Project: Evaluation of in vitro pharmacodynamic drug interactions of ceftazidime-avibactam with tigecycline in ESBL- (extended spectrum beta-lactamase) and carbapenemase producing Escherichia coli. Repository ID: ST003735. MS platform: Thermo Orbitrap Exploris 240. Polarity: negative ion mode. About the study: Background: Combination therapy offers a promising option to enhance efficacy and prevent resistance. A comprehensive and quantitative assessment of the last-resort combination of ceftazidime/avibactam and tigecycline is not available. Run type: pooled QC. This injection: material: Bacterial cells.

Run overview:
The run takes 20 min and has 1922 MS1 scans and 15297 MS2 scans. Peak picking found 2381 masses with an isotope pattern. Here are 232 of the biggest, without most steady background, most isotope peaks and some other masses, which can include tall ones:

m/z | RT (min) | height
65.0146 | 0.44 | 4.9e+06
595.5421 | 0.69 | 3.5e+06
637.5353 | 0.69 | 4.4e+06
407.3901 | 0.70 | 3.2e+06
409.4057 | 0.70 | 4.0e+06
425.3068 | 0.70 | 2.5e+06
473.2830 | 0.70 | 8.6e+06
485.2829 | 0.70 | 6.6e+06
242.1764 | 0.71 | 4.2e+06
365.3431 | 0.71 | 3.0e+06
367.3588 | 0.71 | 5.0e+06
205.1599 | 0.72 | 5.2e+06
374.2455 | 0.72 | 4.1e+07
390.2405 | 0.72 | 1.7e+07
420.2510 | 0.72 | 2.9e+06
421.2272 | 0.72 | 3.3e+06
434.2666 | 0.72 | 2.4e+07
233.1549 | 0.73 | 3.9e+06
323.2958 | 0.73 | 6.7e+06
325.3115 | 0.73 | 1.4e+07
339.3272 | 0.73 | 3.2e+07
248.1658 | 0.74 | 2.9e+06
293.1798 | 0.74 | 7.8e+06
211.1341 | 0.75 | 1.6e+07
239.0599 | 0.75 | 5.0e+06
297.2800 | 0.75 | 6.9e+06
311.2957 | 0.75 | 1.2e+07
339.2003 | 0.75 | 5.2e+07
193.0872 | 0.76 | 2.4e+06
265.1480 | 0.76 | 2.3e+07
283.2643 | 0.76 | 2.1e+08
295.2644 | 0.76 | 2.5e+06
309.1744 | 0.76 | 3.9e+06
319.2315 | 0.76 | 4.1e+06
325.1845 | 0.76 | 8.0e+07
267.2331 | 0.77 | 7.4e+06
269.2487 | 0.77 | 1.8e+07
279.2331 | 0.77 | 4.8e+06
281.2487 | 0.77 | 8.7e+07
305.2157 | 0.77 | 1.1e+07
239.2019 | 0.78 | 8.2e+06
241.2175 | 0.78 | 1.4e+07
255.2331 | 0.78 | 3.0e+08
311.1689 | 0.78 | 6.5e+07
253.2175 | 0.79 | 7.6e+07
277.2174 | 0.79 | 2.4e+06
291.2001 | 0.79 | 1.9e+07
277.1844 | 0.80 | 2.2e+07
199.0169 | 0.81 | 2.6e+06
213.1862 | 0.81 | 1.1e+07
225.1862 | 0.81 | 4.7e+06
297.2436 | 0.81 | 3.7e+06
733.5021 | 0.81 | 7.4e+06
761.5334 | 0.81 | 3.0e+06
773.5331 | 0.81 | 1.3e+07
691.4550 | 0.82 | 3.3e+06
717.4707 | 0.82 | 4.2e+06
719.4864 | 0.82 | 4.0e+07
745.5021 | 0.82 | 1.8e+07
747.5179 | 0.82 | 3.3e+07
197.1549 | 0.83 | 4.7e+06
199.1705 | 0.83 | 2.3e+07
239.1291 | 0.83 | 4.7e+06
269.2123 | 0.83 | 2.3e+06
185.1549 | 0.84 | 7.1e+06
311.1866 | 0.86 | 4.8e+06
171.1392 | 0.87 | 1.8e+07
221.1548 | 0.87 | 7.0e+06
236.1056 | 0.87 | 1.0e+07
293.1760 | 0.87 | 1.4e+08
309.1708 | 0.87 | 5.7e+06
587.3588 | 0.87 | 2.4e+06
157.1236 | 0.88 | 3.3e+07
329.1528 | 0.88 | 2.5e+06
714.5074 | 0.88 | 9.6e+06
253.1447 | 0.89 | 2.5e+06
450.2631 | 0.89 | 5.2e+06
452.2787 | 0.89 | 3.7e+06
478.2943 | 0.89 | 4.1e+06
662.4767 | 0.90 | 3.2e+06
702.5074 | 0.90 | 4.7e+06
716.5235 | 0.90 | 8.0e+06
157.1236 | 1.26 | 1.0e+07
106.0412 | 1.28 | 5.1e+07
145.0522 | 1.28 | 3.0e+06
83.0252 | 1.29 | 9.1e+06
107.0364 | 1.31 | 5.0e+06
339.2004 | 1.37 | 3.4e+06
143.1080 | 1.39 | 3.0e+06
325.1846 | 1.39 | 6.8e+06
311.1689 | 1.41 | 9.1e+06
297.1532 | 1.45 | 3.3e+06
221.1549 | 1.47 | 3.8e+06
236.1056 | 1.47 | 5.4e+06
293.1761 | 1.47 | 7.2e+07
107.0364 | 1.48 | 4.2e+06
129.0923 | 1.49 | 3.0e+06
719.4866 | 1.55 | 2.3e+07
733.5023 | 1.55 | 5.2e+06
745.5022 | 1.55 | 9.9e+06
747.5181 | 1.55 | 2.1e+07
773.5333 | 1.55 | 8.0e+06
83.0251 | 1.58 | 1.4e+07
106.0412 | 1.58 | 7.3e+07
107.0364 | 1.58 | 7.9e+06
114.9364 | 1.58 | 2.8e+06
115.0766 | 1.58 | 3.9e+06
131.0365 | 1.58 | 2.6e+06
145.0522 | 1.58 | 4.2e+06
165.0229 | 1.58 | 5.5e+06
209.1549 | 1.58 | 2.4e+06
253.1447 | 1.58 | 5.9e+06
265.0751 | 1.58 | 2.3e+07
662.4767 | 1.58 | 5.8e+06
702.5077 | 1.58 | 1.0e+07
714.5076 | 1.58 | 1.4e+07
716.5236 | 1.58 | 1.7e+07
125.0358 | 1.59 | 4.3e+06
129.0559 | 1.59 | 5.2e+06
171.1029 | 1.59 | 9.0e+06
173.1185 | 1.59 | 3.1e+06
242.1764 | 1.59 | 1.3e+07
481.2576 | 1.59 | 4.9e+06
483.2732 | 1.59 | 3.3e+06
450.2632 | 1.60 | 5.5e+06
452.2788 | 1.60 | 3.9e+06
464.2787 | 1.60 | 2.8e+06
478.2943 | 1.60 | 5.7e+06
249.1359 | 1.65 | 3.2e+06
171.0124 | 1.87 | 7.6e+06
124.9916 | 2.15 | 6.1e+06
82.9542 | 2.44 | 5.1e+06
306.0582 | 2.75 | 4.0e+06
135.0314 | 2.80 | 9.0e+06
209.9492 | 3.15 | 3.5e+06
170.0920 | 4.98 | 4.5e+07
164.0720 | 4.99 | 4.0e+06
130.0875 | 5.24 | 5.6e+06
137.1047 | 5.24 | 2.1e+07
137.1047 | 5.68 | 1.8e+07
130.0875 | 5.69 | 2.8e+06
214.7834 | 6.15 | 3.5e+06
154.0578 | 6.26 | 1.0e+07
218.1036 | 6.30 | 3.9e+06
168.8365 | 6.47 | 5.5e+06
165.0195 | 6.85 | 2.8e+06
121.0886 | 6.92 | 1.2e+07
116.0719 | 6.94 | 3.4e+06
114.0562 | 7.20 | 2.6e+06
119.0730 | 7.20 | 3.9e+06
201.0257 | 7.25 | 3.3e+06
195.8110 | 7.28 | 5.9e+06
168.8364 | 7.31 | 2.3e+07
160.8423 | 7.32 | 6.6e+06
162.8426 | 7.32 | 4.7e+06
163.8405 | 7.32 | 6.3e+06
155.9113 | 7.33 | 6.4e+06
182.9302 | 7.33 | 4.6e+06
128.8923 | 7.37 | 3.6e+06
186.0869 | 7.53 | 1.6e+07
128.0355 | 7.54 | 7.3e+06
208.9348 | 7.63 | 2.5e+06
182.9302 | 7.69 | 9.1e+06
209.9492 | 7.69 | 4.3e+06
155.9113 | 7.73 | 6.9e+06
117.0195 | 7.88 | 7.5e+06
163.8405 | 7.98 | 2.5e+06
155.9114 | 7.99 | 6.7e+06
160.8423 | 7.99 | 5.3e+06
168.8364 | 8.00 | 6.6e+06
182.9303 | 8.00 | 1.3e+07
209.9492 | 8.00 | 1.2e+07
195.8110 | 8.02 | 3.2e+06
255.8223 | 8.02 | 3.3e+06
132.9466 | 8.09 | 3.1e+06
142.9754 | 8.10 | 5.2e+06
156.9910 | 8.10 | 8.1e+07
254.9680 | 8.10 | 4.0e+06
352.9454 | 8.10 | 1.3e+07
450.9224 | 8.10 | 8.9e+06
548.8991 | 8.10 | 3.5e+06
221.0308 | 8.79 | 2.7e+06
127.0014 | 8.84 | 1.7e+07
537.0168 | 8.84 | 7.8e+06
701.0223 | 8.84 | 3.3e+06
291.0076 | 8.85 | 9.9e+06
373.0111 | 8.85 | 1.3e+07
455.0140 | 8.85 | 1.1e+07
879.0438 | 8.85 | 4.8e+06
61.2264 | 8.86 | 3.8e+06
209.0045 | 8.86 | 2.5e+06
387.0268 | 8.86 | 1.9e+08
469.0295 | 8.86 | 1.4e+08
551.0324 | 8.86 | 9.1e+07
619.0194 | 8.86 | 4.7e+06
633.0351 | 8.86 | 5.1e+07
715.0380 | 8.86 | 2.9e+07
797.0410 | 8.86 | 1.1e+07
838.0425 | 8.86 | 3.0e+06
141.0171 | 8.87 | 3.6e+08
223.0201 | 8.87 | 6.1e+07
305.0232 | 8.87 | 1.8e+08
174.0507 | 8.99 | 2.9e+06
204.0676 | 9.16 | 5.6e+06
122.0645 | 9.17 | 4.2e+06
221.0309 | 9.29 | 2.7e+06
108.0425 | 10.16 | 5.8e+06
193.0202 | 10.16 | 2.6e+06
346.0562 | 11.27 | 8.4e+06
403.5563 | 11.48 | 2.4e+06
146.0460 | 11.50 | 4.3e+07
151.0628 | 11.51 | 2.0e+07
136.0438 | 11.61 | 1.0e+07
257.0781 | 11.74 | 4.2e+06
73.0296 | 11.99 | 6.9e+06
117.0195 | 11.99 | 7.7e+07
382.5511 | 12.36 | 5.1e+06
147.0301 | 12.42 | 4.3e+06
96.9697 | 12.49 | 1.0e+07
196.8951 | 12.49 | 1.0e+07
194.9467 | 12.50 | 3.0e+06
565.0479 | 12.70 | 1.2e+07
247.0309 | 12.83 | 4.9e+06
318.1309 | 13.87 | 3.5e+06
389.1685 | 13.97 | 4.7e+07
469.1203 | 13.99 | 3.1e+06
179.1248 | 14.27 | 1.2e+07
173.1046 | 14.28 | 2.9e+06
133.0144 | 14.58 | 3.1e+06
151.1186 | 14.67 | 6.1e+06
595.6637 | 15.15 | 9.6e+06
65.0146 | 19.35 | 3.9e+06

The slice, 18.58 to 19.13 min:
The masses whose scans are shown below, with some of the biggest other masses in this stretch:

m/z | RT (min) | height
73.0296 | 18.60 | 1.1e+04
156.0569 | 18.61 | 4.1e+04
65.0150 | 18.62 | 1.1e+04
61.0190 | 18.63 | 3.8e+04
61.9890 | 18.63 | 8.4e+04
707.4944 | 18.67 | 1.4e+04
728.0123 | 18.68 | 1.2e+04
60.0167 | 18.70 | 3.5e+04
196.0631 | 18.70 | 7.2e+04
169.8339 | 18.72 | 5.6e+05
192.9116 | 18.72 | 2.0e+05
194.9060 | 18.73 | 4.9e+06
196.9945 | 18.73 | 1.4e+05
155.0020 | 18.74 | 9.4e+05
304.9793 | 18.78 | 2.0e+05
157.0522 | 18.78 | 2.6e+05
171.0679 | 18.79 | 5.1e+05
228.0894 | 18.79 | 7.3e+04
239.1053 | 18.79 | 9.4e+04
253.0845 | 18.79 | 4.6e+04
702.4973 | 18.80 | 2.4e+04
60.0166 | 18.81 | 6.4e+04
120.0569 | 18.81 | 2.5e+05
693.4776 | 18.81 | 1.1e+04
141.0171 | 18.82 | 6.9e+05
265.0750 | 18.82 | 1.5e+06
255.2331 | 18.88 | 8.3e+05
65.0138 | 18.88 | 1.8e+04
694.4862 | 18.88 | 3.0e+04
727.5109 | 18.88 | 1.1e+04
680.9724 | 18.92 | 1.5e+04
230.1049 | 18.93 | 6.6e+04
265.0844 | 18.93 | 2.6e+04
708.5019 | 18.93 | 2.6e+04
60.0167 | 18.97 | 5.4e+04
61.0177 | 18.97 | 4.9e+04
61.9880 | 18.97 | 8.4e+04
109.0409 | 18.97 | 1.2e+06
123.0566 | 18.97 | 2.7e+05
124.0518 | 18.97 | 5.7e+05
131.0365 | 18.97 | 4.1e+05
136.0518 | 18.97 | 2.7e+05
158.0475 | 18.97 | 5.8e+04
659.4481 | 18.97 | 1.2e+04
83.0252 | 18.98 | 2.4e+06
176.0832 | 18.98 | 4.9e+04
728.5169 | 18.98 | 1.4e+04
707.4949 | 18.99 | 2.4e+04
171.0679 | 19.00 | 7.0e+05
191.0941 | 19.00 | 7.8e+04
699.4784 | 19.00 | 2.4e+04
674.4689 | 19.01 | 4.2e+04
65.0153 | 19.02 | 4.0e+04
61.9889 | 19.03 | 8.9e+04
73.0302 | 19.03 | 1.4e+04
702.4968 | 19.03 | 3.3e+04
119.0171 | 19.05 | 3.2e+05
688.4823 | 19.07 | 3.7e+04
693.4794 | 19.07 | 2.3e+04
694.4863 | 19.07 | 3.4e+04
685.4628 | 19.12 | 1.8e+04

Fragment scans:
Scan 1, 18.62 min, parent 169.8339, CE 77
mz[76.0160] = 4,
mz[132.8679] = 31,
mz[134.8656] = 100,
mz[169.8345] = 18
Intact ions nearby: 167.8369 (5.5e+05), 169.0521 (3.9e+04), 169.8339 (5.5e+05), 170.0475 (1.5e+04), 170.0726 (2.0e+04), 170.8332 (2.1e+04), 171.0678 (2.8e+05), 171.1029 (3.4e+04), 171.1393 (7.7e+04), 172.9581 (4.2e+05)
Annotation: Likely inorganic or metal-containing ion. A better scan would help confirm this. (p = 0.78)

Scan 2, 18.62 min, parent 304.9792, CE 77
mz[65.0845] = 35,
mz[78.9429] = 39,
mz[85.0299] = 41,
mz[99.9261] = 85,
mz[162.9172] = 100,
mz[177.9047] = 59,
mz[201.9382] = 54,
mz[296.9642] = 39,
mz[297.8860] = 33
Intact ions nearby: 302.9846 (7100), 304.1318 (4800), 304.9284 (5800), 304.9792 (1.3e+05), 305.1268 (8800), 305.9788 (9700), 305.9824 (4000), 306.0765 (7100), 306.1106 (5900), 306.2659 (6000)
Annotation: Likely inorganic or metal-containing ion. (p = 0.80)

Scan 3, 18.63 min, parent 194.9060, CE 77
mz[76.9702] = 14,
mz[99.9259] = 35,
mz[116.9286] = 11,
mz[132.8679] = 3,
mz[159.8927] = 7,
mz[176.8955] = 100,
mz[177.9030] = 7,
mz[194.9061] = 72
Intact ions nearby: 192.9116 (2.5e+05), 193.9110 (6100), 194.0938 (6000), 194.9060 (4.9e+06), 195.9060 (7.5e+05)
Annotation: Likely inorganic or metal-containing ion. (p = 0.80)

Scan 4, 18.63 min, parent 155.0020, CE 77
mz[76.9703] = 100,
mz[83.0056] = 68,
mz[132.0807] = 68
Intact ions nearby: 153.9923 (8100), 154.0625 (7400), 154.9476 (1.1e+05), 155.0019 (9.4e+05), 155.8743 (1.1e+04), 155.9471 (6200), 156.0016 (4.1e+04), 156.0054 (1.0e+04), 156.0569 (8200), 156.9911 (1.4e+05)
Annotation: Ion formula probably C3H7O5S-.

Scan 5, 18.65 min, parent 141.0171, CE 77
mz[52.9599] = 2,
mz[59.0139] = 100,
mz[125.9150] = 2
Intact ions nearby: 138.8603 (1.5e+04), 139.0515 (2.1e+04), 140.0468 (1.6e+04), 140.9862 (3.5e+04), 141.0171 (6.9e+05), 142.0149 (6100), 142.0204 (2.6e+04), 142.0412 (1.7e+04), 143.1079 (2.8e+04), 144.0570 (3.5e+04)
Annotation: Ion formula probably C4H6NaO4-. Another ion of the same compound would help confirm this. (p = 0.87).
Annotated peaks: 59.0139 C2H3O2- (C2H3NaO2 lost)

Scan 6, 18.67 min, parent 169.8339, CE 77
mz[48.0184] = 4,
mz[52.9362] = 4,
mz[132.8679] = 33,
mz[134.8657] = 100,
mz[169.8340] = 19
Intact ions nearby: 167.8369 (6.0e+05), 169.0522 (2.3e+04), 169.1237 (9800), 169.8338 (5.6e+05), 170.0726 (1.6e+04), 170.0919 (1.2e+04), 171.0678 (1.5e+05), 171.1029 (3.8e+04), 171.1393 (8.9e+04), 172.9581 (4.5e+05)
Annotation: Likely inorganic or metal-containing ion. A better scan would help confirm this. (p = 0.78)

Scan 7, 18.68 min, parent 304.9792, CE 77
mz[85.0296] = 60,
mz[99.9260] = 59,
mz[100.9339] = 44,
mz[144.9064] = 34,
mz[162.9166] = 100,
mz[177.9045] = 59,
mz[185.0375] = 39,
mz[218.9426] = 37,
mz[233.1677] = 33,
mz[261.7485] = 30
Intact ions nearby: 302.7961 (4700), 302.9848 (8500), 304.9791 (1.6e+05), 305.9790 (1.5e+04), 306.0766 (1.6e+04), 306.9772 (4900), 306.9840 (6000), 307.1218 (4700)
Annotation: Likely inorganic or metal-containing ion. (p = 0.80)

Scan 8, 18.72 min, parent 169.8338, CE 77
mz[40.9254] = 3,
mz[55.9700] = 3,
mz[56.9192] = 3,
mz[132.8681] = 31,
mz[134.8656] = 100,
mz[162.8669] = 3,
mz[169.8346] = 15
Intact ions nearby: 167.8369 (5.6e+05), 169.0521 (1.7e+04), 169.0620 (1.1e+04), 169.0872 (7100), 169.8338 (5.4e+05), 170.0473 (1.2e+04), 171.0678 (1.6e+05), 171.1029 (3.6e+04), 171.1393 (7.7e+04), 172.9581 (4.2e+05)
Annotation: Likely inorganic or metal-containing ion. A better scan would help confirm this. (p = 0.78)

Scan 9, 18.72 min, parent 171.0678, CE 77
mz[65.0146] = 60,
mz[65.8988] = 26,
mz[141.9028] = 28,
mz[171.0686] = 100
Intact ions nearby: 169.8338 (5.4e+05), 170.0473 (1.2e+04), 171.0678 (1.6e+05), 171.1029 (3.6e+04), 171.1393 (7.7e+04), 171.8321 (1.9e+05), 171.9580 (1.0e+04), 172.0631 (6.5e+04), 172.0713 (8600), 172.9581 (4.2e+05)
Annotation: C9H7N4-; most likely C9H8N4 as [M-H]-. No structure assigned. (p = 0.71).
Structure candidates for C9H8N4 [M-H]-, most likely first: C=C1CC(C)=NC(C#N)=C(C#N)N1 0.10; not listed 0.90
Annotated peaks: 65.0146 C3HN2-; 171.0686 precursor

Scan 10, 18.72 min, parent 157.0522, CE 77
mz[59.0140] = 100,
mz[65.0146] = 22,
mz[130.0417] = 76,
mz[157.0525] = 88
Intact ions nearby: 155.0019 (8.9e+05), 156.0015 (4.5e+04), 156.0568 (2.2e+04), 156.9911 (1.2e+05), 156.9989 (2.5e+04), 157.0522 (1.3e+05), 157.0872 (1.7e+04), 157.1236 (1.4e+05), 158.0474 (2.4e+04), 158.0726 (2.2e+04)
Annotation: C8H5N4-; most likely C8H6N4 as [M-H]-. No structure assigned. The spectrum may be mixed.

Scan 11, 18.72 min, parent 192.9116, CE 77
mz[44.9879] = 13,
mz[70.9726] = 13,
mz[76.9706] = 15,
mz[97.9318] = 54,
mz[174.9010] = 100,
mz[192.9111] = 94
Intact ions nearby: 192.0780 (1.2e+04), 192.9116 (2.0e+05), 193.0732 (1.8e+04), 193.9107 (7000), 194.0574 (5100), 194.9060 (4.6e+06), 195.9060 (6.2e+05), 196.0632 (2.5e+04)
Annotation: Likely inorganic or metal-containing ion. A better scan would help confirm this. (p = 0.78)

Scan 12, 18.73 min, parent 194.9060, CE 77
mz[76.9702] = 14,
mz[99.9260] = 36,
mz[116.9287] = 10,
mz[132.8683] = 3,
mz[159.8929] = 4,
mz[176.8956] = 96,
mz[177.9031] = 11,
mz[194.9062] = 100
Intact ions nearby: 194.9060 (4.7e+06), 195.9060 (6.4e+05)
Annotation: Likely inorganic or metal-containing ion. (p = 0.80)

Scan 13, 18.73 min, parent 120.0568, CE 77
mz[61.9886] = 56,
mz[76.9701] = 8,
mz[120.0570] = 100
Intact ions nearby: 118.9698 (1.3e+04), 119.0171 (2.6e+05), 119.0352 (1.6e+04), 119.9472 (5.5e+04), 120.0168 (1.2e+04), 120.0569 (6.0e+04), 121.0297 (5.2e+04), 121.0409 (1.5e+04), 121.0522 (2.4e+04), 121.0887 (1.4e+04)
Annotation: Composition C6H6N3-; not identified further. A better scan would help confirm this. The spectrum may be mixed.

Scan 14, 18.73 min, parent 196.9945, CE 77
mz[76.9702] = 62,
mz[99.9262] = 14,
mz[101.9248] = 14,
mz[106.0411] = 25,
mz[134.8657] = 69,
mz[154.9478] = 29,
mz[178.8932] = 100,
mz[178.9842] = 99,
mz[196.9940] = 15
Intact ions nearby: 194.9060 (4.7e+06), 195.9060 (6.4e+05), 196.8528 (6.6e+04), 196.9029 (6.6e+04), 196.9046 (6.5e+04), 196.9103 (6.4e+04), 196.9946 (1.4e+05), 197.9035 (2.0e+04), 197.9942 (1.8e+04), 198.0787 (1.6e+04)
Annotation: Likely inorganic or metal-containing ion. (p = 0.80) The spectrum may be mixed.

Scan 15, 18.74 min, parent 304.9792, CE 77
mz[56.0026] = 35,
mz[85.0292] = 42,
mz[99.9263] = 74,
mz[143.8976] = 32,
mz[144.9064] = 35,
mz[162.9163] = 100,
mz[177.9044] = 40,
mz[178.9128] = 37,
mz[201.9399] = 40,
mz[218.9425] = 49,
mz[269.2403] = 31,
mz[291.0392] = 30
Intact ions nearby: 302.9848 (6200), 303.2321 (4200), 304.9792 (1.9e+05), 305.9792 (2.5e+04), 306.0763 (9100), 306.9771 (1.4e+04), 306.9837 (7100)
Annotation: Likely inorganic or metal-containing ion. (p = 0.80)

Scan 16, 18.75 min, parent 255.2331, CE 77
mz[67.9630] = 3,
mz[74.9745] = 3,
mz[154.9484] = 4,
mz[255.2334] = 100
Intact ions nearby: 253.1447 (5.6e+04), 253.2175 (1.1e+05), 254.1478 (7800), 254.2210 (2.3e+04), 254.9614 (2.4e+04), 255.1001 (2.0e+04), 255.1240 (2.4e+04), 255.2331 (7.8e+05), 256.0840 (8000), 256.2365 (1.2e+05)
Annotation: Composition C16H31O2-; not identified further.

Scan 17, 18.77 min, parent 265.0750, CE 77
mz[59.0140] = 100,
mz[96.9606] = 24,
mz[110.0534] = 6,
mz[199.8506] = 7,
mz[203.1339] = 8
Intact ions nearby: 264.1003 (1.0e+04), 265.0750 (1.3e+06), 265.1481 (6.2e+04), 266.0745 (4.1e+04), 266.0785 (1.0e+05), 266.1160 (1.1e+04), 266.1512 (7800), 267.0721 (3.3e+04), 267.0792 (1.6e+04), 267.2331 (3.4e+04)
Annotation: Ion formula probably C10H17O6S-. (p = 0.83).
Annotated peaks: 59.0140 C2H3O2-; 96.9606 HO4S-

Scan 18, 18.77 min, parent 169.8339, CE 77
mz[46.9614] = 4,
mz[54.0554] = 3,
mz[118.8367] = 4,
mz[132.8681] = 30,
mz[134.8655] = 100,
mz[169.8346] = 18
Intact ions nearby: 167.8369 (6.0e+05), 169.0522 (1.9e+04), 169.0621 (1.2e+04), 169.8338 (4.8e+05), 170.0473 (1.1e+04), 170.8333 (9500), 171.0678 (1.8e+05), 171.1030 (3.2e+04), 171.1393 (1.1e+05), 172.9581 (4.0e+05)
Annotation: Likely inorganic or metal-containing ion. (p = 0.65)

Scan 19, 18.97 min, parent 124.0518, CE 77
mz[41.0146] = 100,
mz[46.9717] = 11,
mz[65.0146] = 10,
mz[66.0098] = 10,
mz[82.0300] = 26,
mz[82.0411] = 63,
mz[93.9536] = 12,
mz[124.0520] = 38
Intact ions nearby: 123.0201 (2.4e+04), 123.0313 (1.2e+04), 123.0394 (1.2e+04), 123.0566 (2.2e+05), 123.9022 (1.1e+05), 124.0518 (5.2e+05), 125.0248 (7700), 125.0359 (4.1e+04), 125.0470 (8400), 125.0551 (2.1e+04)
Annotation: Composition C5H6N3O-; not identified further. (p = 1.00).
Annotated peaks: 65.0146 C3HN2- (C2H5NO lost); 82.0300 C4H4NO- (CH2N2 lost); 82.0411 C3H4N3- (C2H2O lost); 124.0520 precursor

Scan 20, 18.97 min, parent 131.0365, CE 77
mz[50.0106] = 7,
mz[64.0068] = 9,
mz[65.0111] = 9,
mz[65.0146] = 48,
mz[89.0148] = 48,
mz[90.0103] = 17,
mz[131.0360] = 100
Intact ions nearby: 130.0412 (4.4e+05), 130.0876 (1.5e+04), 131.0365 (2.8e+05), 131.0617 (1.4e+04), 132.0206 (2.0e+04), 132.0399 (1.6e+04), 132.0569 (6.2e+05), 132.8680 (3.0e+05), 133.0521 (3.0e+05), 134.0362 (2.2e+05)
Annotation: Composition C6H3N4-; not identified further. (p = 1.00). Class: Organonitrogen compounds.
Annotated peaks: 64.0068 C3N2-•; 65.0146 C3HN2- (C3H2N2 lost); 90.0103 C4N3- (C2H3N lost); 131.0360 precursor

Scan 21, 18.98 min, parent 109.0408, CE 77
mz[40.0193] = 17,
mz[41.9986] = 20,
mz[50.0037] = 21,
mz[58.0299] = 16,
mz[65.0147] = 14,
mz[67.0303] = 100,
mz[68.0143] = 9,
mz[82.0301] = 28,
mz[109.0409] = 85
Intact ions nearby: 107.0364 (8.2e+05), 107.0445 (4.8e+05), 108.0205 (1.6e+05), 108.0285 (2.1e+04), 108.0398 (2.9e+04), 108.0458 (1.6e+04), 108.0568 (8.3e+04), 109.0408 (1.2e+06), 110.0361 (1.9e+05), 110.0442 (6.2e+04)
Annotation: Composition C5H5N2O-; not identified further. (p = 1.00).
Annotated peaks: 40.0193 C2H2N- (C3H3NO lost); 41.9986 CNO- (C4H5N lost); 50.0037 C3N- (C2H5NO lost); 65.0147 C3HN2- (C2H4O lost); 67.0303 C3H3N2- (C2H2O lost); 68.0143 C3H2NO- (C2H3N lost); 82.0301 C4H4NO- (HCN lost); 109.0409 precursor

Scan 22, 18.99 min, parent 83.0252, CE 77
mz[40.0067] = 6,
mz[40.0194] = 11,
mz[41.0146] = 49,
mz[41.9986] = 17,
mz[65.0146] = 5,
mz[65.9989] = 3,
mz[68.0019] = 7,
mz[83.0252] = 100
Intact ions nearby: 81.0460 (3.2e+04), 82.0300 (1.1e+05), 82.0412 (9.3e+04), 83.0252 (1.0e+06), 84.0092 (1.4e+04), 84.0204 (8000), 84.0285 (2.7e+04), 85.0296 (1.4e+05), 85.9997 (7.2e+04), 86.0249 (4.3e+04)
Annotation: Composition C3H3N2O-; not identified further. (p = 1.00).
Annotated peaks: 40.0194 C2H2N- (HNCO lost); 41.9986 CNO- (C2H3N lost); 65.0146 C3HN2- (H2O lost); 65.9989 C3NO- (NH3 lost); 68.0019 C2N2O-•; 83.0252 precursor

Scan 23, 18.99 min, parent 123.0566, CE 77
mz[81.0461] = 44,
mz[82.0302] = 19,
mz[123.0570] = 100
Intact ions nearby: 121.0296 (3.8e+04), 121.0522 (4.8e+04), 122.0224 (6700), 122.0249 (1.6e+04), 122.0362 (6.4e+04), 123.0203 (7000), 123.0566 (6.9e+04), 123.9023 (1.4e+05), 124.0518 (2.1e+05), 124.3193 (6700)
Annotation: C6H7N2O-; most likely C6H8N2O as [M-H]-. No structure assigned. (p = 0.92).
Annotated peaks: 81.0461 C4H5N2- (C2H2O lost); 82.0302 C4H4NO- (C2H3N lost); 123.0570 precursor

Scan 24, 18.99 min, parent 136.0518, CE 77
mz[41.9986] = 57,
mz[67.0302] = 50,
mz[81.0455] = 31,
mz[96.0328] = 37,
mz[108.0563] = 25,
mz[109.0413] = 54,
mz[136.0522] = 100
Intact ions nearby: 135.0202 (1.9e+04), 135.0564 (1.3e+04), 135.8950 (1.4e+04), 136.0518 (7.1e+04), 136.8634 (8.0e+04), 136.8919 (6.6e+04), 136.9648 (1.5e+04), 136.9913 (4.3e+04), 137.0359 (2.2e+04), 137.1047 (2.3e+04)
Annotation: Composition C6H6N3O-; not identified further. (p = 1.00).
Annotated peaks: 41.9986 CNO- (C5H6N2 lost); 67.0302 C3H3N2- (C3H3NO lost); 81.0455 C4H5N2- (C2HNO lost); 96.0328 C4H4N2O-•; 108.0563 C5H6N3- (CO lost); 109.0413 C5H5N2O- (HCN lost); 136.0522 precursor

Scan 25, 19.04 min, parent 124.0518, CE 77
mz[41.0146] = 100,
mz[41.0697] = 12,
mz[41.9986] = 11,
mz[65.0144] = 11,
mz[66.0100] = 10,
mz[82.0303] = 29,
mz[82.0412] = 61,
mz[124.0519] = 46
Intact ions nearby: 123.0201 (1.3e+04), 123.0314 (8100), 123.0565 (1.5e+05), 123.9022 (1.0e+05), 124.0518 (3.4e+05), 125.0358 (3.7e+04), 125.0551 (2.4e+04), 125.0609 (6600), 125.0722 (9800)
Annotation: Composition C5H6N3O-; not identified further. (p = 1.00).
Annotated peaks: 41.9986 CNO- (C4H6N2 lost); 65.0144 C3HN2- (C2H5NO lost); 82.0303 C4H4NO- (CH2N2 lost); 82.0412 C3H4N3- (C2H2O lost); 124.0519 precursor

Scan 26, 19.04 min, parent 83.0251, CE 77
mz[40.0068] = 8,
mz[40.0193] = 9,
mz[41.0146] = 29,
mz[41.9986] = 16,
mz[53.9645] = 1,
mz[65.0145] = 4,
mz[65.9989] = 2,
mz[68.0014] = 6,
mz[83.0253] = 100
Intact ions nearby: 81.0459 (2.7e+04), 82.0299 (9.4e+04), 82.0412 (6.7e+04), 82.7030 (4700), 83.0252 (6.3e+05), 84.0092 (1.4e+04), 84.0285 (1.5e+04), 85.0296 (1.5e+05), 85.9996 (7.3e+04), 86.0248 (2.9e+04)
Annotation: Composition C3H3N2O-; not identified further. (p = 1.00).
Annotated peaks: 40.0193 C2H2N- (HNCO lost); 41.9986 CNO- (C2H3N lost); 65.0145 C3HN2- (H2O lost); 65.9989 C3NO- (NH3 lost); 68.0014 C2N2O-•; 83.0253 precursor

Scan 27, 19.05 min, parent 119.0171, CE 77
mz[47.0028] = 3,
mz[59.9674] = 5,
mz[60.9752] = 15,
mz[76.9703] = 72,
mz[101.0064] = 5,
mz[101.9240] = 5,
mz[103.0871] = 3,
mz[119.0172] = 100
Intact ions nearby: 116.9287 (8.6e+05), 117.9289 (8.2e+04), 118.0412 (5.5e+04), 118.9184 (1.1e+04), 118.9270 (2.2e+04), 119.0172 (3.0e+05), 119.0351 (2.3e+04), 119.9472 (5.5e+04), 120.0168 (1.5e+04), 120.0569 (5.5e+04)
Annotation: Ion formula probably C4H7O2S-. (p = 0.51).
Annotated peaks: 60.9752 CHOS- (C3H6O lost); 76.9703 CHO2S- (C3H6 lost); 101.0064 C4H5OS- (H2O lost); 119.0172 precursor

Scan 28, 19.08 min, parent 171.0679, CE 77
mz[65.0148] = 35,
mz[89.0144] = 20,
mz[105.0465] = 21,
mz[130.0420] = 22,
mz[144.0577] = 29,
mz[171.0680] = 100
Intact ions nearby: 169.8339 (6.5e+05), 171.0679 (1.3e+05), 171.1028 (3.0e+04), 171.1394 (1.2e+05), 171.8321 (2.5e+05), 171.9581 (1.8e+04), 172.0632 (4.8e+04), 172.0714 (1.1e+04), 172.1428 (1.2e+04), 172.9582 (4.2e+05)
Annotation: C9H7N4-; most likely C9H8N4 as [M-H]-. No structure assigned. (p = 0.94).
Structure candidates for C9H8N4 [M-H]-, most likely first: 2-ethylpropane-1,1,3,3-tetracarbonitrile, CCC(C(C#N)C#N)C(C#N)C#N 0.21; 2,2-dimethylpropane-1,1,3,3-tetracarbonitrile, CC(C)(C(C#N)C#N)C(C#N)C#N 0.21; 2-amino-4,6-dimethylpyridine-3,5-dicarbonitrile, Cc1nc(N)c(C#N)c(C)c1C#N 0.09; 4-amino-2-methylpenta-1,3-diene-1,1,3-tricarbonitrile, CC(N)=C(C#N)C(C)=C(C#N)C#N 0.03; not listed 0.46
Annotated peaks: 65.0148 C3HN2-; 105.0465 C6H5N2- (C3H2N2 lost); 130.0420 C7H4N3- (C2H3N lost); 144.0577 C8H6N3- (HCN lost); 171.0680 precursor

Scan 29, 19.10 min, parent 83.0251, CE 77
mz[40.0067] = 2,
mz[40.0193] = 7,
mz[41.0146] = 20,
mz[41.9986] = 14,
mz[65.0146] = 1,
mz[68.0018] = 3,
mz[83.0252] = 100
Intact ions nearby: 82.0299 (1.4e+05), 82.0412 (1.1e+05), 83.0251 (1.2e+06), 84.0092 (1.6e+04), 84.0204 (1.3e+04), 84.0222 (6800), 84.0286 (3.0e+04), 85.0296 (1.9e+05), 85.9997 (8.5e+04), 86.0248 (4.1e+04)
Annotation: Composition C3H3N2O-; not identified further. (p = 1.00).
Annotated peaks: 40.0193 C2H2N- (HNCO lost); 41.9986 CNO- (C2H3N lost); 65.0146 C3HN2- (H2O lost); 68.0018 C2N2O-•; 83.0252 precursor

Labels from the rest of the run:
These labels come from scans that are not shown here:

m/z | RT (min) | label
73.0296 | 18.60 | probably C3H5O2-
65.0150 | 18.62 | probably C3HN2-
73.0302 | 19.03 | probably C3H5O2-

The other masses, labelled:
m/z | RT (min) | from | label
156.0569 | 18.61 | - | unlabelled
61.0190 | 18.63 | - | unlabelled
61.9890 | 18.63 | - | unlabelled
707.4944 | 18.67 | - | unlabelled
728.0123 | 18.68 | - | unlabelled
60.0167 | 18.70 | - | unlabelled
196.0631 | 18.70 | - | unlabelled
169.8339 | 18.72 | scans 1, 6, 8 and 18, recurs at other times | probably an inorganic or metal-containing ion (perhaps background, or a peak's tail)
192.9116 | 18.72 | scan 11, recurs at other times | probably an inorganic or metal-containing ion (perhaps background, or a peak's tail)
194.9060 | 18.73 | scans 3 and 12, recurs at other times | probably an inorganic or metal-containing ion (perhaps background, or a peak's tail)
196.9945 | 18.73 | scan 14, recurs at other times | probably an inorganic or metal-containing ion (perhaps background, or a peak's tail)
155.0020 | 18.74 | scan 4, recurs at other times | tentatively C3H7O5S- (perhaps background, or a peak's tail)
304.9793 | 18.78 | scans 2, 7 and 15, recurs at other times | probably an inorganic or metal-containing ion (perhaps background, or a peak's tail)
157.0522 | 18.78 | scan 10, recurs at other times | probably C8H6N4 [M-H]- (the spectrum may be mixed) (perhaps background, or a peak's tail)
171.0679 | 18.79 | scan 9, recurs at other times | probably C9H8N4 [M-H]- (perhaps background, or a peak's tail)
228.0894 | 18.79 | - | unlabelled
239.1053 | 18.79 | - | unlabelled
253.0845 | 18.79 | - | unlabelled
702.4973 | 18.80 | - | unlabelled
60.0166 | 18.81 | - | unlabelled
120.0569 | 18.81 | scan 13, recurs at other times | probably C6H6N3- (the spectrum may be mixed) (perhaps background, or a peak's tail)
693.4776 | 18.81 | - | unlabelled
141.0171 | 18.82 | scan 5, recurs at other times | tentatively C4H6NaO4- (perhaps background, or a peak's tail)
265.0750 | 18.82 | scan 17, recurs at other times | tentatively C10H17O6S- (perhaps background, or a peak's tail)
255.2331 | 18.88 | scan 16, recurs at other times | probably C16H31O2- (perhaps background, or a peak's tail)
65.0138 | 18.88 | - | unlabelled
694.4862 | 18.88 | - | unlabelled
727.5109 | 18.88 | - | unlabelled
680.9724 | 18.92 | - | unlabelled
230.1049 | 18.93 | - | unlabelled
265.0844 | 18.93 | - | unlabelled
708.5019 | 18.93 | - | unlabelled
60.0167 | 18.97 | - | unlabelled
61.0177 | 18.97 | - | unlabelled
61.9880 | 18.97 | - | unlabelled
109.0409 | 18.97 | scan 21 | C5H5N2O-
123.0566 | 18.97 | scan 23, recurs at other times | probably C6H8N2O [M-H]- (perhaps background, or a peak's tail)
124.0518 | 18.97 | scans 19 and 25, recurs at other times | C5H6N3O- (perhaps background, or a peak's tail)
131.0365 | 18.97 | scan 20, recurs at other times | C6H3N4- (perhaps background, or a peak's tail)
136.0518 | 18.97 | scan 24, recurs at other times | C6H6N3O- (perhaps background, or a peak's tail)
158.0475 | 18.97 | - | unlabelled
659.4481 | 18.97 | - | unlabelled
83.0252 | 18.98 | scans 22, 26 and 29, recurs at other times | C3H3N2O- (perhaps background, or a peak's tail)
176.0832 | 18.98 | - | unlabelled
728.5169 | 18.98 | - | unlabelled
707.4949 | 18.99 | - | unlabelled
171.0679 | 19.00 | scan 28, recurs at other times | probably C9H8N4 [M-H]- (perhaps background, or a peak's tail)
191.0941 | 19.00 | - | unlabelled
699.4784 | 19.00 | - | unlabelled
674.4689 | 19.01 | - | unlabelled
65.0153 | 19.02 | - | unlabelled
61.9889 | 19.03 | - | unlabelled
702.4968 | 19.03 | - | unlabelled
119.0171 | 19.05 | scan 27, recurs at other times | tentatively C4H7O2S- (perhaps background, or a peak's tail)
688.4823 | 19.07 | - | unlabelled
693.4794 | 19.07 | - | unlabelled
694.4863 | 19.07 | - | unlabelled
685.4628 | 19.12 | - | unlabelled